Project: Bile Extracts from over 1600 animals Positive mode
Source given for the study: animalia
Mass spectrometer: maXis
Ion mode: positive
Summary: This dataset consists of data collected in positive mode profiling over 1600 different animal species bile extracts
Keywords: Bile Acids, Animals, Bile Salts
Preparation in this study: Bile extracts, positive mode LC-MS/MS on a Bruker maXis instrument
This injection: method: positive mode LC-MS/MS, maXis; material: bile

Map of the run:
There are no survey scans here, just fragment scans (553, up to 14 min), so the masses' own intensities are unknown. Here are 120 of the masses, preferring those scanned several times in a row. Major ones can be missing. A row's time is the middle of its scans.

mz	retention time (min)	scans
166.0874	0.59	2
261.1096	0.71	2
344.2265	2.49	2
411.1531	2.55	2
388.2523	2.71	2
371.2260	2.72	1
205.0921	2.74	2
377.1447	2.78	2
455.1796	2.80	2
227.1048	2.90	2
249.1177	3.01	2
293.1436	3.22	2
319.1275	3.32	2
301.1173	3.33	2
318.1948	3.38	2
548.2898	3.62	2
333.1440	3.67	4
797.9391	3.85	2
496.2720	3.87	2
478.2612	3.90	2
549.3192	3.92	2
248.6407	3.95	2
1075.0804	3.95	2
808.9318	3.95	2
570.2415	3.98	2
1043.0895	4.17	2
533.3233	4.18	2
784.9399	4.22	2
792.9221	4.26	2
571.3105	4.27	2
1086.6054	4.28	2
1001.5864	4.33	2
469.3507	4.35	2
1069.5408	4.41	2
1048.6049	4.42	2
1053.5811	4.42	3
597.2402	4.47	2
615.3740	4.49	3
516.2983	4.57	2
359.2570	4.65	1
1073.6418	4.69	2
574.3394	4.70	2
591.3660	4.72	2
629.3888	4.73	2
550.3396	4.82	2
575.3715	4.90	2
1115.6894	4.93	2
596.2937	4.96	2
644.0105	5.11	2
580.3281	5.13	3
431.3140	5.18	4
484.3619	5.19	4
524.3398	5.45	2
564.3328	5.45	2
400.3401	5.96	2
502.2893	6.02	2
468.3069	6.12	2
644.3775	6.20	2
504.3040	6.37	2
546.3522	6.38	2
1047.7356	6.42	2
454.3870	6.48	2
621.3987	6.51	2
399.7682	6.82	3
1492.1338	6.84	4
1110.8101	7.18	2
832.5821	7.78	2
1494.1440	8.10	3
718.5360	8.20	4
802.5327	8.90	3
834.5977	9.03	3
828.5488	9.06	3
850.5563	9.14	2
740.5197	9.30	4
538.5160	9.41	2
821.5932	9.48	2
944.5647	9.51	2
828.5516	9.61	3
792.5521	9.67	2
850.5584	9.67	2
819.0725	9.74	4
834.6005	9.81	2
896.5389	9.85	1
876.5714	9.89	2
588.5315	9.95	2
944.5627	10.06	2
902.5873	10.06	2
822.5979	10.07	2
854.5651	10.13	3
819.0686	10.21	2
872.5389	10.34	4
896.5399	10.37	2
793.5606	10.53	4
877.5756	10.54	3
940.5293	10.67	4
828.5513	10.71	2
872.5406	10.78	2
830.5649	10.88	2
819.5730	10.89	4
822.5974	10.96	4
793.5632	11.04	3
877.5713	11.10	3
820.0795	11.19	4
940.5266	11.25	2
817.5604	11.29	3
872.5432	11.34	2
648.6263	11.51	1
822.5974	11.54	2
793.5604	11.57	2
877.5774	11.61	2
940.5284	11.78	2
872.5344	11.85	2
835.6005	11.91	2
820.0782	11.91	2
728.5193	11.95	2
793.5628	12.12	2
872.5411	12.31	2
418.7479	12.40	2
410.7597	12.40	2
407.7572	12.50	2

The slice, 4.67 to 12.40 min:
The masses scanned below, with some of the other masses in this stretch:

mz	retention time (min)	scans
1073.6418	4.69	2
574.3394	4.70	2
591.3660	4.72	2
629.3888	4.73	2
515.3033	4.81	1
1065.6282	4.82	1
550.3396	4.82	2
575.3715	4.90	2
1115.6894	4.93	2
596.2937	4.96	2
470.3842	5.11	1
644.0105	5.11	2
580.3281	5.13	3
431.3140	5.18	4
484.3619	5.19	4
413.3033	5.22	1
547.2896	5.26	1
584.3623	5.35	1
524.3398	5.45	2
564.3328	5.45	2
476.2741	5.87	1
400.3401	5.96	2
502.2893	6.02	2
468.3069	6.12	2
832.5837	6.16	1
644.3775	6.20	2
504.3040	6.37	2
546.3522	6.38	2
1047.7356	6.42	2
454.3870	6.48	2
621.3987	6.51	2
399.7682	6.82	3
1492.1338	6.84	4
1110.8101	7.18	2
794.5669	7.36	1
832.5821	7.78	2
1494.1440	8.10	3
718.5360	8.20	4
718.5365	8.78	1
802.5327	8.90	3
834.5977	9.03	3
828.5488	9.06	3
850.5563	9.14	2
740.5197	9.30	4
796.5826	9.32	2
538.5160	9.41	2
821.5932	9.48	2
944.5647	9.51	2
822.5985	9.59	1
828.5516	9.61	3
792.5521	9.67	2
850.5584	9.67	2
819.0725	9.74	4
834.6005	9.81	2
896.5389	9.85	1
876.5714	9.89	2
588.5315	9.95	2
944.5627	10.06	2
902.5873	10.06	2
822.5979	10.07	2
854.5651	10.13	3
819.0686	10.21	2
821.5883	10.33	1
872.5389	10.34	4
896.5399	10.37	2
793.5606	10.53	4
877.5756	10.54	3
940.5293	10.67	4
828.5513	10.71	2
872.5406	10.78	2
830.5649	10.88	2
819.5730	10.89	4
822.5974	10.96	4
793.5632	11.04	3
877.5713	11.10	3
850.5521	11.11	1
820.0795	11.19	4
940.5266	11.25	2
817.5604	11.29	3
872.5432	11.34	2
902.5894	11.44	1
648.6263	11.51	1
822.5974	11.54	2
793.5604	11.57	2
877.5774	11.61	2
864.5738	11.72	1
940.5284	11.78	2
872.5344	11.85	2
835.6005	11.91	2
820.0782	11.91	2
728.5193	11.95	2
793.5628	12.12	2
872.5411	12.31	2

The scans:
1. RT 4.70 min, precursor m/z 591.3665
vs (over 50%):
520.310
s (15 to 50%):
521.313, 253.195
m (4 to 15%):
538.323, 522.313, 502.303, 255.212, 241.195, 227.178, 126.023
[M+NH4]+ of C29H51NO8S; probably CC(CCC(O)C(C)C(=O)NCCS(=O)(=O)O)C1CCC2C3C(O)CC4CC(O)CCC4(C)C3CC(O)C12C or a near isomer. Estimated probability 0.81. Likely class: Steroids and steroid derivatives.
Candidates for C29H51NO8S [M+NH4]+, with the chance of each: CC(CCCC(C)(O)C(=O)NCCS(=O)(=O)O)C1CCC2C3C(O)CC4CC(O)CCC4(C)C3CC(O)C12C (in silico): 7%; CC(CCC(O)C(C)C(=O)NCCS(=O)(=O)O)C1CCC2C3C(O)CC4CC(O)CCC4(C)C3CC(O)C12C: 7%; not listed: 86%
Peaks: 538.323 C29H48NO6S+; 520.310 C29H46NO5S+; 502.303 C29H44NO4S+; 255.212 C19H27+; 253.195 C19H25+; 241.195 C18H25+; 227.178 C17H23+; 126.023 C2H8NO3S+

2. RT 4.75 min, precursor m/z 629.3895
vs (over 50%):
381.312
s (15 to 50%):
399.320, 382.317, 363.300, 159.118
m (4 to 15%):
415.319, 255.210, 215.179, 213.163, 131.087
Likely formula C33H56O11 ([M+H]+, ion C33H57O11+). Much of the strong signal is not assigned to this ion.

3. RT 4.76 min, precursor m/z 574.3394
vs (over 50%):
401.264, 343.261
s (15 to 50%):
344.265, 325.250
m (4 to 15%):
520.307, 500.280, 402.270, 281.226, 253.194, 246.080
Comes out with scan 1, and together they fit one molecule, C29H51NO8S, as [M+NH4]+ there and [M+H]+ here. The ion is then C29H52NO8S+.

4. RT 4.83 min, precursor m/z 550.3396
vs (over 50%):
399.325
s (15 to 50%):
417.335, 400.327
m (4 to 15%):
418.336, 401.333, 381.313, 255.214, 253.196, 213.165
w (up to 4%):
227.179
Ion formula C27H52NO8S+; adduct and structure open.

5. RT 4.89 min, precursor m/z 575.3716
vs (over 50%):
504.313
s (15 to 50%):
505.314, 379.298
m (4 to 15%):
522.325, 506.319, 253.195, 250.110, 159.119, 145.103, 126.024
Likely formula C29H51NO7S ([M+NH4]+, ion C29H55N2O7S+). Estimated probability 0.98. Likely class: Steroids and steroid derivatives.
Candidates for C29H51NO7S [M+NH4]+, with the chance of each: CC(CCCC(C)C1CCC2C3C(O)CC4CC(O)CCC4(C)C3CC(O)C12C)C(=O)NCCS(=O)(=O)O: 47%; not listed: 53%
Peaks: 522.325 C29H48NO5S+; 504.313 C29H46NO4S+; 253.195 C19H25+; 145.103 C11H13+

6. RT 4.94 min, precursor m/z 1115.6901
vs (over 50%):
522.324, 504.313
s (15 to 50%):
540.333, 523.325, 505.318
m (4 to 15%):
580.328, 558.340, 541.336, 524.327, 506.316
Comes out with scan 5, and the two masses fit one molecule, C29H51NO7S, as [M+NH4]+ there and [2M+H]+ here. The ion is then C58H103N2O14S2+.

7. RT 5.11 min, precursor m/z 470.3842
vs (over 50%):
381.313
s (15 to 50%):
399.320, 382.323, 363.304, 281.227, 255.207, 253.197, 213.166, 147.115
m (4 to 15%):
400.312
[M+NH4]+ of C27H48O5; a weak lead is 5beta-Bufol, CC(CCCC(C)(O)CO)C1CCC2C3C(O)CC4CC(O)CCC4(C)C3CC(O)C12C or something close to it. Much of the strong signal is not assigned to this ion.

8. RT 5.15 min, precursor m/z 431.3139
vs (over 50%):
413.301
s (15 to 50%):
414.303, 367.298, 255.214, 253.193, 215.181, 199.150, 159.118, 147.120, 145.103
Ion formula C27H43O4+; adduct and structure open.

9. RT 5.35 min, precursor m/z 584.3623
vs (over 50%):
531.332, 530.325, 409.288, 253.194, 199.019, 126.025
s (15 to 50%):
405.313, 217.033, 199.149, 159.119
Tentative composition C31H54NO7S+. This scan alone may not settle the call. Estimated probability 0.78.
Peaks: 531.332 C28H51O7S+; 405.313 C29H41O+; 253.194 C19H25+; 199.149 C15H19+

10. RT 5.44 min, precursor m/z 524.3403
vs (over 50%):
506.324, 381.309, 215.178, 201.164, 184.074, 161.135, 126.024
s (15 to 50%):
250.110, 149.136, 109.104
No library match. No confident formula.

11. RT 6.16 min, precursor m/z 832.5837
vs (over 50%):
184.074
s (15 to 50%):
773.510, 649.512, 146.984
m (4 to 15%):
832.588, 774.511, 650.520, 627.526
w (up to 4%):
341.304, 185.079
Tentative composition C46H84NNaO8P+. Estimated probability 0.61. Likely class: Glycerophospholipids.
Peaks: 832.588 C46H84NNaO8P+ precursor; 773.510 C43H75NaO8P+; 146.984 C4H4O4P+

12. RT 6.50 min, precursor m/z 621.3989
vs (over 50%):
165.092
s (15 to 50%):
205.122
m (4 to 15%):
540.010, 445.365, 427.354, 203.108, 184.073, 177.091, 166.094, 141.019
Ion formula C35H57O9+; adduct and structure open. Estimated probability 0.92.
Peaks: 445.365 C29H49O3+; 427.354 C29H47O2+; 205.122 C13H17O2+; 203.108 C13H15O2+; 177.091 C11H13O2+; 165.092 C10H13O2+; 141.019 C6H5O4+

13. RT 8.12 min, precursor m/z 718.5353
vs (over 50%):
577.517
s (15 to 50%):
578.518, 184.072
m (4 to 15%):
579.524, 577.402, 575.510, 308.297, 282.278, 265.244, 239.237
Ion formula C39H77NO8P+; adduct and structure open. Estimated probability 1.00. Likely class: Glycerophospholipids.
Peaks: 577.517 C37H69O4+; 308.297 C20H38NO+; 282.278 C18H36NO+; 239.237 C16H31O+; 184.072 C5H15NO4P+

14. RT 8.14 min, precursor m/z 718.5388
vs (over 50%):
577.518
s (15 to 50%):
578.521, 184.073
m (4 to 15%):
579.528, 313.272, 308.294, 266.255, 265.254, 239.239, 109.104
Ion formula C39H77NO8P+; adduct and structure open. Estimated probability 1.00. Likely class: Glycerophospholipids.
Peaks: 577.518 C37H69O4+; 313.272 C19H37O3+; 308.294 C20H38NO+; 265.254 C18H33O+; 239.239 C16H31O+; 184.073 C5H15NO4P+

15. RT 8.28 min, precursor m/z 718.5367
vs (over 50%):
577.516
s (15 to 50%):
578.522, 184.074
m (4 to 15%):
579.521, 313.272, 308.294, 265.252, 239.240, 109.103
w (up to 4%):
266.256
Ion formula C39H77NO8P+; adduct and structure open. Estimated probability 1.00. Likely class: Glycerophospholipids.
Peaks: 313.272 C19H37O3+; 308.294 C20H38NO+; 265.252 C18H33O+; 184.074 C5H15NO4P+

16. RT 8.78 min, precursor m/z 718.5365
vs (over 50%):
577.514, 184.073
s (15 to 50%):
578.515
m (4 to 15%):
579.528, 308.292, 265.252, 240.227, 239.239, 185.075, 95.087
Ion formula C39H77NO8P+; adduct and structure open. Estimated probability 0.96. Likely class: Glycerophospholipids. This scan alone may not settle the call.
Peaks: 578.515 C36H68NO4+; 265.252 C18H33O+; 239.239 C16H31O+; 184.073 C5H15NO4P+; 95.087 C7H11+

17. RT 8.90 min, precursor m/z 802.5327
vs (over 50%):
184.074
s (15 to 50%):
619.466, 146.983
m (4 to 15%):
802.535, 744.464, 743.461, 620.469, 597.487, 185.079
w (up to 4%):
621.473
Ion formula C44H78NNaO8P+; adduct and structure open. Estimated probability 0.94. Likely class: Glycerophospholipids.
Peaks: 802.535 C44H78NNaO8P+ precursor; 743.461 C41H69NaO8P+; 146.983 C2H5NaO4P+

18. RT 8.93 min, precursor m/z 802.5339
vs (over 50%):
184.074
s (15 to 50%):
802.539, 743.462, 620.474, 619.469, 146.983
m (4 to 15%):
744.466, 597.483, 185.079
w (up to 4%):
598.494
Ion formula C44H78NNaO8P+; adduct and structure open. Estimated probability 0.94. Likely class: Glycerophospholipids.
Peaks: 802.539 C44H78NNaO8P+ precursor; 743.462 C41H69NaO8P+; 146.983 C2H5NaO4P+

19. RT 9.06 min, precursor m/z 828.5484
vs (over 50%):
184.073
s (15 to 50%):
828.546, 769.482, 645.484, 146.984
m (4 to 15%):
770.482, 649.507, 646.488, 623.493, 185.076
Tentative composition C46H80NNaO8P+. Estimated probability 0.89. Likely class: Glycerophospholipids.
Peaks: 828.546 C46H80NNaO8P+ precursor; 769.482 C43H71NaO8P+; 146.984 C4H4O4P+

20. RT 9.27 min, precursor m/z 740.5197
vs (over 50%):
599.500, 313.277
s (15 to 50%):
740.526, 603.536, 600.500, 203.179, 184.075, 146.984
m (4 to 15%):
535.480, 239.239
Ion formula C41H75NO8P+; adduct and structure open. Estimated probability 0.99. Likely class: Glycerophospholipids.
Peaks: 740.526 C41H75NO8P+ precursor; 603.536 C39H71O4+; 600.500 C38H66NO4+; 599.500 C39H67O4+; 239.239 C16H31O+; 203.179 C15H23+; 146.984 C4H4O4P+

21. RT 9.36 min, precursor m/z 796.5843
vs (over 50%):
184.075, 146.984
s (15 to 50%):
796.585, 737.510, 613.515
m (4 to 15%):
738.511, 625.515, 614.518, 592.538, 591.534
Tentative composition C45H83NO8P+.
Peaks: 796.585 C45H83NO8P+ precursor; 737.510 C42H74O8P+; 591.534 C38H71O4+; 146.984 C4H4O4P+

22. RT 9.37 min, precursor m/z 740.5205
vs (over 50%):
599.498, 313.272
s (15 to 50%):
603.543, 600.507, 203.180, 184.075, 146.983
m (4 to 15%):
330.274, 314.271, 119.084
Ion formula C41H75NO8P+; adduct and structure open. Estimated probability 1.00.
Peaks: 600.507 C35H71NO4P+; 314.271 C18H36NO3+; 313.272 C19H37O3+; 203.180 C15H23+; 146.983 C4H4O4P+

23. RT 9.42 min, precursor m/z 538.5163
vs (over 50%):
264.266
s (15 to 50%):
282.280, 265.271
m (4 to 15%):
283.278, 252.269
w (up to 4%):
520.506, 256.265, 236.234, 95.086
Level 3: Cer 18:1;O2/16:0 | C34H67NO3 | [M+H]+.
Peaks: 282.280 C18H36NO+; 252.269 C17H34N+

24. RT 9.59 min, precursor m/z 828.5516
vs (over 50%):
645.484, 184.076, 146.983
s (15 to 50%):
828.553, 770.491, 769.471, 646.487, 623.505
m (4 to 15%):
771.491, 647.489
Ion formula C46H80NNaO8P+; adduct and structure open. Estimated probability 0.98. Likely class: Glycerophospholipids.
Peaks: 828.553 C46H80NNaO8P+ precursor; 771.491 C43H73NaO8P+; 184.076 C12H10NO+

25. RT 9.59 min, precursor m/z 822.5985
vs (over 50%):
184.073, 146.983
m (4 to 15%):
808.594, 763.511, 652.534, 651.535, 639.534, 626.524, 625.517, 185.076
Likely formula C47H84NO8P ([M+H]+, ion C47H85NO8P+). Estimated probability 0.81. Likely class: Glycerophospholipids.
Peaks: 626.524 C37H73NO4P+; 184.073 C5H15NO4P+

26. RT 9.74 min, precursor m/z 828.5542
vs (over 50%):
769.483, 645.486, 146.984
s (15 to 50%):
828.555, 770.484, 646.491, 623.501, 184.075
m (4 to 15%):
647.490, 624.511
Ion formula C46H80NNaO8P+; adduct and structure open. Estimated probability 0.98. Likely class: Glycerophospholipids.
Peaks: 828.555 C46H80NNaO8P+ precursor; 769.483 C43H71NaO8P+; 146.984 C4H4O4P+

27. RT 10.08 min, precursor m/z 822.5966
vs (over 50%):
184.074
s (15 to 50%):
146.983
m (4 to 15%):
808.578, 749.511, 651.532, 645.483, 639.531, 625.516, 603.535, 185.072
Likely formula C47H84NO8P ([M+H]+, ion C47H85NO8P+). Estimated probability 0.84. Likely class: Glycerophospholipids.
Peaks: 749.511 C43H74O8P+; 645.483 C36H70O7P+; 603.535 C39H71O4+; 184.074 C5H15NO4P+

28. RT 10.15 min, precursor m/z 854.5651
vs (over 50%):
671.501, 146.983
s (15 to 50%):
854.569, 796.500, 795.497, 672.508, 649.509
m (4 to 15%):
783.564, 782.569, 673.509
Likely formula C48H82NO8P ([M+Na]+, ion C48H82NNaO8P+). Estimated probability 0.90. Likely class: Glycerophospholipids.
Peaks: 854.569 C48H82NNaO8P+ precursor; 795.497 C45H73NaO8P+; 146.983 C2H5NaO4P+

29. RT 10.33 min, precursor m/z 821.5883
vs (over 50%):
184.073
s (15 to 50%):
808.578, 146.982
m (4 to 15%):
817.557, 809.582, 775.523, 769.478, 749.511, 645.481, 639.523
Tentative composition C47H83NO8P+.

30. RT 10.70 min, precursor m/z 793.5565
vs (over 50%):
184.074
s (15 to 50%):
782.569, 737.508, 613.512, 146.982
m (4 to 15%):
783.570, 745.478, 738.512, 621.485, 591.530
Tentative composition C45H79NO8P+.

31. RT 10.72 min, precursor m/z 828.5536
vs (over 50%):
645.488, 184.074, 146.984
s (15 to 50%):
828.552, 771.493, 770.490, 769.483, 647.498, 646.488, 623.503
Ion formula C46H80NNaO8P+; adduct and structure open. Estimated probability 0.98. Likely class: Glycerophospholipids.
Peaks: 828.552 C46H80NNaO8P+ precursor; 771.493 C43H73NaO8P+; 769.483 C43H71NaO8P+; 146.984 C4H4O4P+

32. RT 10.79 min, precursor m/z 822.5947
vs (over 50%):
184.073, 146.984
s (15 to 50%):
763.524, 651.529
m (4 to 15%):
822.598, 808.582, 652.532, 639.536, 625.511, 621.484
Likely formula C47H84NO8P ([M+H]+, ion C47H85NO8P+). Estimated probability 0.79. Likely class: Glycerophospholipids.
Peaks: 822.598 C47H85NO8P+ precursor; 808.582 C46H83NO8P+; 763.524 C44H76O8P+; 651.529 C36H76O7P+; 621.484 C34H70O7P+; 184.073 C5H15NO4P+; 146.984 C4H4O4P+

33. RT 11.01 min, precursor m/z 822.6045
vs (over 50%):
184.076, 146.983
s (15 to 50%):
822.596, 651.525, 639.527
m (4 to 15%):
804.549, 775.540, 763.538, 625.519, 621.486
Tentative composition C47H85NO8P+.
Peaks: 822.596 C47H85NO8P+ precursor; 621.486 C34H70O7P+; 184.076 C12H10NO+

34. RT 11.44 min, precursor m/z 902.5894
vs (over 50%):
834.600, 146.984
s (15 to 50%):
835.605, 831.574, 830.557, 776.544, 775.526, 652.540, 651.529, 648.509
Tentative composition C49H86NNaO10P+. This ion alone may not settle the call. Estimated probability 0.50.
Peaks: 146.984 C4H4O4P+

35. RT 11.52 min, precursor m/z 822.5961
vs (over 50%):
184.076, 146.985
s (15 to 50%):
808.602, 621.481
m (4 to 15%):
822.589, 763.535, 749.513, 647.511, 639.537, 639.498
Likely formula C47H84NO8P ([M+H]+, ion C47H85NO8P+). Estimated probability 0.77. Likely class: Glycerophospholipids.
Peaks: 763.535 C44H76O8P+; 749.513 C43H74O8P+; 621.481 C34H70O7P+; 184.076 C12H10NO+; 146.985 C4H4O4P+

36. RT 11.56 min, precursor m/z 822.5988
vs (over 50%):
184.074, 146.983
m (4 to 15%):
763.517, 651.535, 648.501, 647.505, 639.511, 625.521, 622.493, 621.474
Tentative composition C47H85NO8P+.
Peaks: 648.501 C35H71NO7P+; 647.505 C36H72O7P+; 622.493 C37H69NO4P+; 184.074 C5H15NO4P+; 146.983 C4H4O4P+

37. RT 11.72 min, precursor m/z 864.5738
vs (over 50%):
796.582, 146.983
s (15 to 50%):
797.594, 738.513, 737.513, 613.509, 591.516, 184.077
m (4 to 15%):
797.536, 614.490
Tentative composition C46H84NNaO10P+. This ion alone may not settle the call. Estimated probability 0.64.
Peaks: 184.077 C12H10NO+; 146.983 C2H5NaO4P+

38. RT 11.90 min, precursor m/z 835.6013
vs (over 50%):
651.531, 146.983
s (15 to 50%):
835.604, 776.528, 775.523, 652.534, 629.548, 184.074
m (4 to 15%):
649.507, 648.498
A weak lead: PC 40:6, C48H84NO8P, [M+H]+. What was isolated is the M+1 isotope of that ion. Estimated probability 0.60.

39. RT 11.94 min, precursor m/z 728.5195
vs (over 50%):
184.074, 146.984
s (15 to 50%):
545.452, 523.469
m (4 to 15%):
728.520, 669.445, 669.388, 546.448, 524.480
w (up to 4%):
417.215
Tentative composition C38H76NNaO8P+. Estimated probability 0.87. Likely class: Glycerophospholipids.
Peaks: 728.520 C38H76NNaO8P+ precursor; 669.445 C35H67NaO8P+; 546.448 C32H61NNaO4+; 146.984 C4H4O4P+

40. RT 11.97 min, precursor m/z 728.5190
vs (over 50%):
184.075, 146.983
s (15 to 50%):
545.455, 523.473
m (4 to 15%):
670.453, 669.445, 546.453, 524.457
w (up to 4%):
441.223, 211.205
Tentative composition C38H76NNaO8P+. Estimated probability 0.87.
Peaks: 669.445 C35H67NaO8P+; 546.453 C32H61NNaO4+

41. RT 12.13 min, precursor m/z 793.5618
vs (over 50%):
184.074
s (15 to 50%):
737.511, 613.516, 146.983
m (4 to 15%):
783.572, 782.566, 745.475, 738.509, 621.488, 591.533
Tentative composition C45H79NO8P+.

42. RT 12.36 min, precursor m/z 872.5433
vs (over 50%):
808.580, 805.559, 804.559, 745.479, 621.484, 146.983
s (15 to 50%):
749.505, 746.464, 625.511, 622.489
Tentative composition C47H80NNaO10P+. This ion alone may not settle the call. Estimated probability 0.57.
Peaks: 146.983 C2H5NaO4P+

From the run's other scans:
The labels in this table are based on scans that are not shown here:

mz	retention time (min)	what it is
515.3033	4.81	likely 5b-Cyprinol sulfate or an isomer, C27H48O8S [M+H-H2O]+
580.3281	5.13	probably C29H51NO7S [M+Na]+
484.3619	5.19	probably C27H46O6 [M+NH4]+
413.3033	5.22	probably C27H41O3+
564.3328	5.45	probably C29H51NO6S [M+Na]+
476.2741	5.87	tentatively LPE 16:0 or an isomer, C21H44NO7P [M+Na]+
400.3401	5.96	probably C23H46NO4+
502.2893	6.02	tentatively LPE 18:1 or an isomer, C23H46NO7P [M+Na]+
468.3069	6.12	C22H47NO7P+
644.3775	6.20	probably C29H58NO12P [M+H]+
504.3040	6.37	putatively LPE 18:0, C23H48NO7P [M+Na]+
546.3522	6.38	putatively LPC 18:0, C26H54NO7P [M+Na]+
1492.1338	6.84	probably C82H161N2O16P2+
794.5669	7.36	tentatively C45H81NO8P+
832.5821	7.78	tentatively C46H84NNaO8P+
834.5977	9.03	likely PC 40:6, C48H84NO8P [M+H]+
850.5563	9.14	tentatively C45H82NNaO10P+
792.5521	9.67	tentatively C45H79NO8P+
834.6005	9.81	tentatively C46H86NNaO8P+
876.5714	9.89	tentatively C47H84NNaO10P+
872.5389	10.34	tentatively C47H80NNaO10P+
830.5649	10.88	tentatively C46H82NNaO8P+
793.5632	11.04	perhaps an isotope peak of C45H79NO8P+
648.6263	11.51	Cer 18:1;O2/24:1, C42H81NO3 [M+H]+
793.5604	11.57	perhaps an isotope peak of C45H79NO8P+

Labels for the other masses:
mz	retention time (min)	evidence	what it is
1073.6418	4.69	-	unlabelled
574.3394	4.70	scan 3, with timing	probably [M+H]+ of the molecule that gives 591.3660 (C29H51NO8S)
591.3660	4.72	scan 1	likely CC(CCC(O)C(C)C(=O)NCCS(=O)(=O)O)C1CCC2C3C(O)CC4CC(O)CCC4(C)C3CC(O)C12C or an isomer, C29H51NO8S [M+NH4]+
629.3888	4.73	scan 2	probably C33H56O11 [M+H]+ (the spectrum may be mixed)
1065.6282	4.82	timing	probably [2M+H]+ of the molecule that gives 515.3033 (likely 5b-Cyprinol sulfate or an isomer)
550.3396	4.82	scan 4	probably C27H52NO8S+
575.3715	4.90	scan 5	probably C29H51NO7S [M+NH4]+
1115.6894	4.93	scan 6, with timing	probably [2M+H]+ of the molecule that gives 575.3715 (C29H51NO7S)
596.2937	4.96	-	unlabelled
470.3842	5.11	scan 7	tentatively 5beta-Bufol or an isomer, C27H48O5 [M+NH4]+ (the spectrum may be mixed)
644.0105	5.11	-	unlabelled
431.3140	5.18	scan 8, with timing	probably [M+H-2H2O]+ of the molecule that gives 484.3619 (C27H46O6)
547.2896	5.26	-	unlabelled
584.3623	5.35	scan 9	tentatively C31H54NO7S+
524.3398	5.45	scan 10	unlabelled
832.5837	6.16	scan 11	tentatively C46H84NNaO8P+
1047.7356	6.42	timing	probably [2M+H]+ of the molecule that gives 546.3522 (putatively LPC 18:0)
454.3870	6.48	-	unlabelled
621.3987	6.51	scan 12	C35H57O9+
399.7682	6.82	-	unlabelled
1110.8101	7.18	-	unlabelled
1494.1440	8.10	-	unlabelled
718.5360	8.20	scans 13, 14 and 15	C39H77NO8P+
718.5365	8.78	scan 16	probably C39H77NO8P+
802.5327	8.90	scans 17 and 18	C44H78NNaO8P+
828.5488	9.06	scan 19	tentatively C46H80NNaO8P+
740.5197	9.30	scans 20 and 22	C41H75NO8P+
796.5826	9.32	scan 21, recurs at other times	tentatively C45H83NO8P+ (perhaps background, or a peak's tail)
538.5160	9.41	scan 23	Cer 18:1;O2/16:0, C34H67NO3 [M+H]+
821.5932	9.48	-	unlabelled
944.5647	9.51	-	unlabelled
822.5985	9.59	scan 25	probably C47H84NO8P [M+H]+
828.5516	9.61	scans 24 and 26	C46H80NNaO8P+
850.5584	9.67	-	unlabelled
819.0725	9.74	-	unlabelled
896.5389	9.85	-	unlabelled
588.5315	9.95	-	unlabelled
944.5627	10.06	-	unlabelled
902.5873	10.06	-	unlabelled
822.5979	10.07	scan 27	probably C47H84NO8P [M+H]+
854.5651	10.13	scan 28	probably C48H82NO8P [M+Na]+
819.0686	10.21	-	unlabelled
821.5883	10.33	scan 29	perhaps an isotope peak of C47H83NO8P+
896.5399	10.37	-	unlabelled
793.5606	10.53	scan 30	perhaps an isotope peak of C45H79NO8P+
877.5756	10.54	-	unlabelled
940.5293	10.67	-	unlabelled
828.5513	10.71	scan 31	C46H80NNaO8P+
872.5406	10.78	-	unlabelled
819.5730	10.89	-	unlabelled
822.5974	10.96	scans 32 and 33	probably C47H84NO8P [M+H]+
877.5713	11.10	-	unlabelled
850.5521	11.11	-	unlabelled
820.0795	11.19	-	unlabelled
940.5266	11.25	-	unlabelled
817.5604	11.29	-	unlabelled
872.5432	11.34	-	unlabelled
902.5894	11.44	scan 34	tentatively C49H86NNaO10P+
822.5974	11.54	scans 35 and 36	probably C47H84NO8P [M+H]+
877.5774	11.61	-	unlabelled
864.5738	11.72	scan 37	tentatively C46H84NNaO10P+
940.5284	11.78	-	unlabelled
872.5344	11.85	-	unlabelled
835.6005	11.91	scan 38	perhaps an isotope peak of C48H85NO8P+
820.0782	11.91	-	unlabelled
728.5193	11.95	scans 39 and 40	tentatively C38H76NNaO8P+
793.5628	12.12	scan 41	perhaps an isotope peak of C45H79NO8P+
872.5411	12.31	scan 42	tentatively C47H80NNaO10P+

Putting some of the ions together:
- At 4.72 min, 2 masses probably come from one molecule, likely CC(CCC(O)C(C)C(=O)NCCS(=O)(=O)O)C1CCC2C3C(O)CC4CC(O)CCC4(C)C3CC(O)C12C or an isomer (C29H51NO8S): 591.3660 [M+NH4]+ and 574.3394 [M+H]+.
- At 4.81 min, 2 masses probably come from one molecule, likely 5b-Cyprinol sulfate or an isomer (C27H48O8S): 515.3033 [M+H-H2O]+ and 1065.6282 [2M+H]+.
- At 4.90 min, 2 masses probably come from one molecule, C29H51NO7S: 575.3715 [M+NH4]+ and 1115.6894 [2M+H]+.
- At 5.19 min, 2 masses probably come from one molecule, C27H46O6: 484.3619 [M+NH4]+ and 431.3140 [M+H-2H2O]+.
- At 6.38 min, 2 masses probably come from one molecule, putatively LPC 18:0 (C26H54NO7P): 546.3522 [M+Na]+ and 1047.7356 [2M+H]+.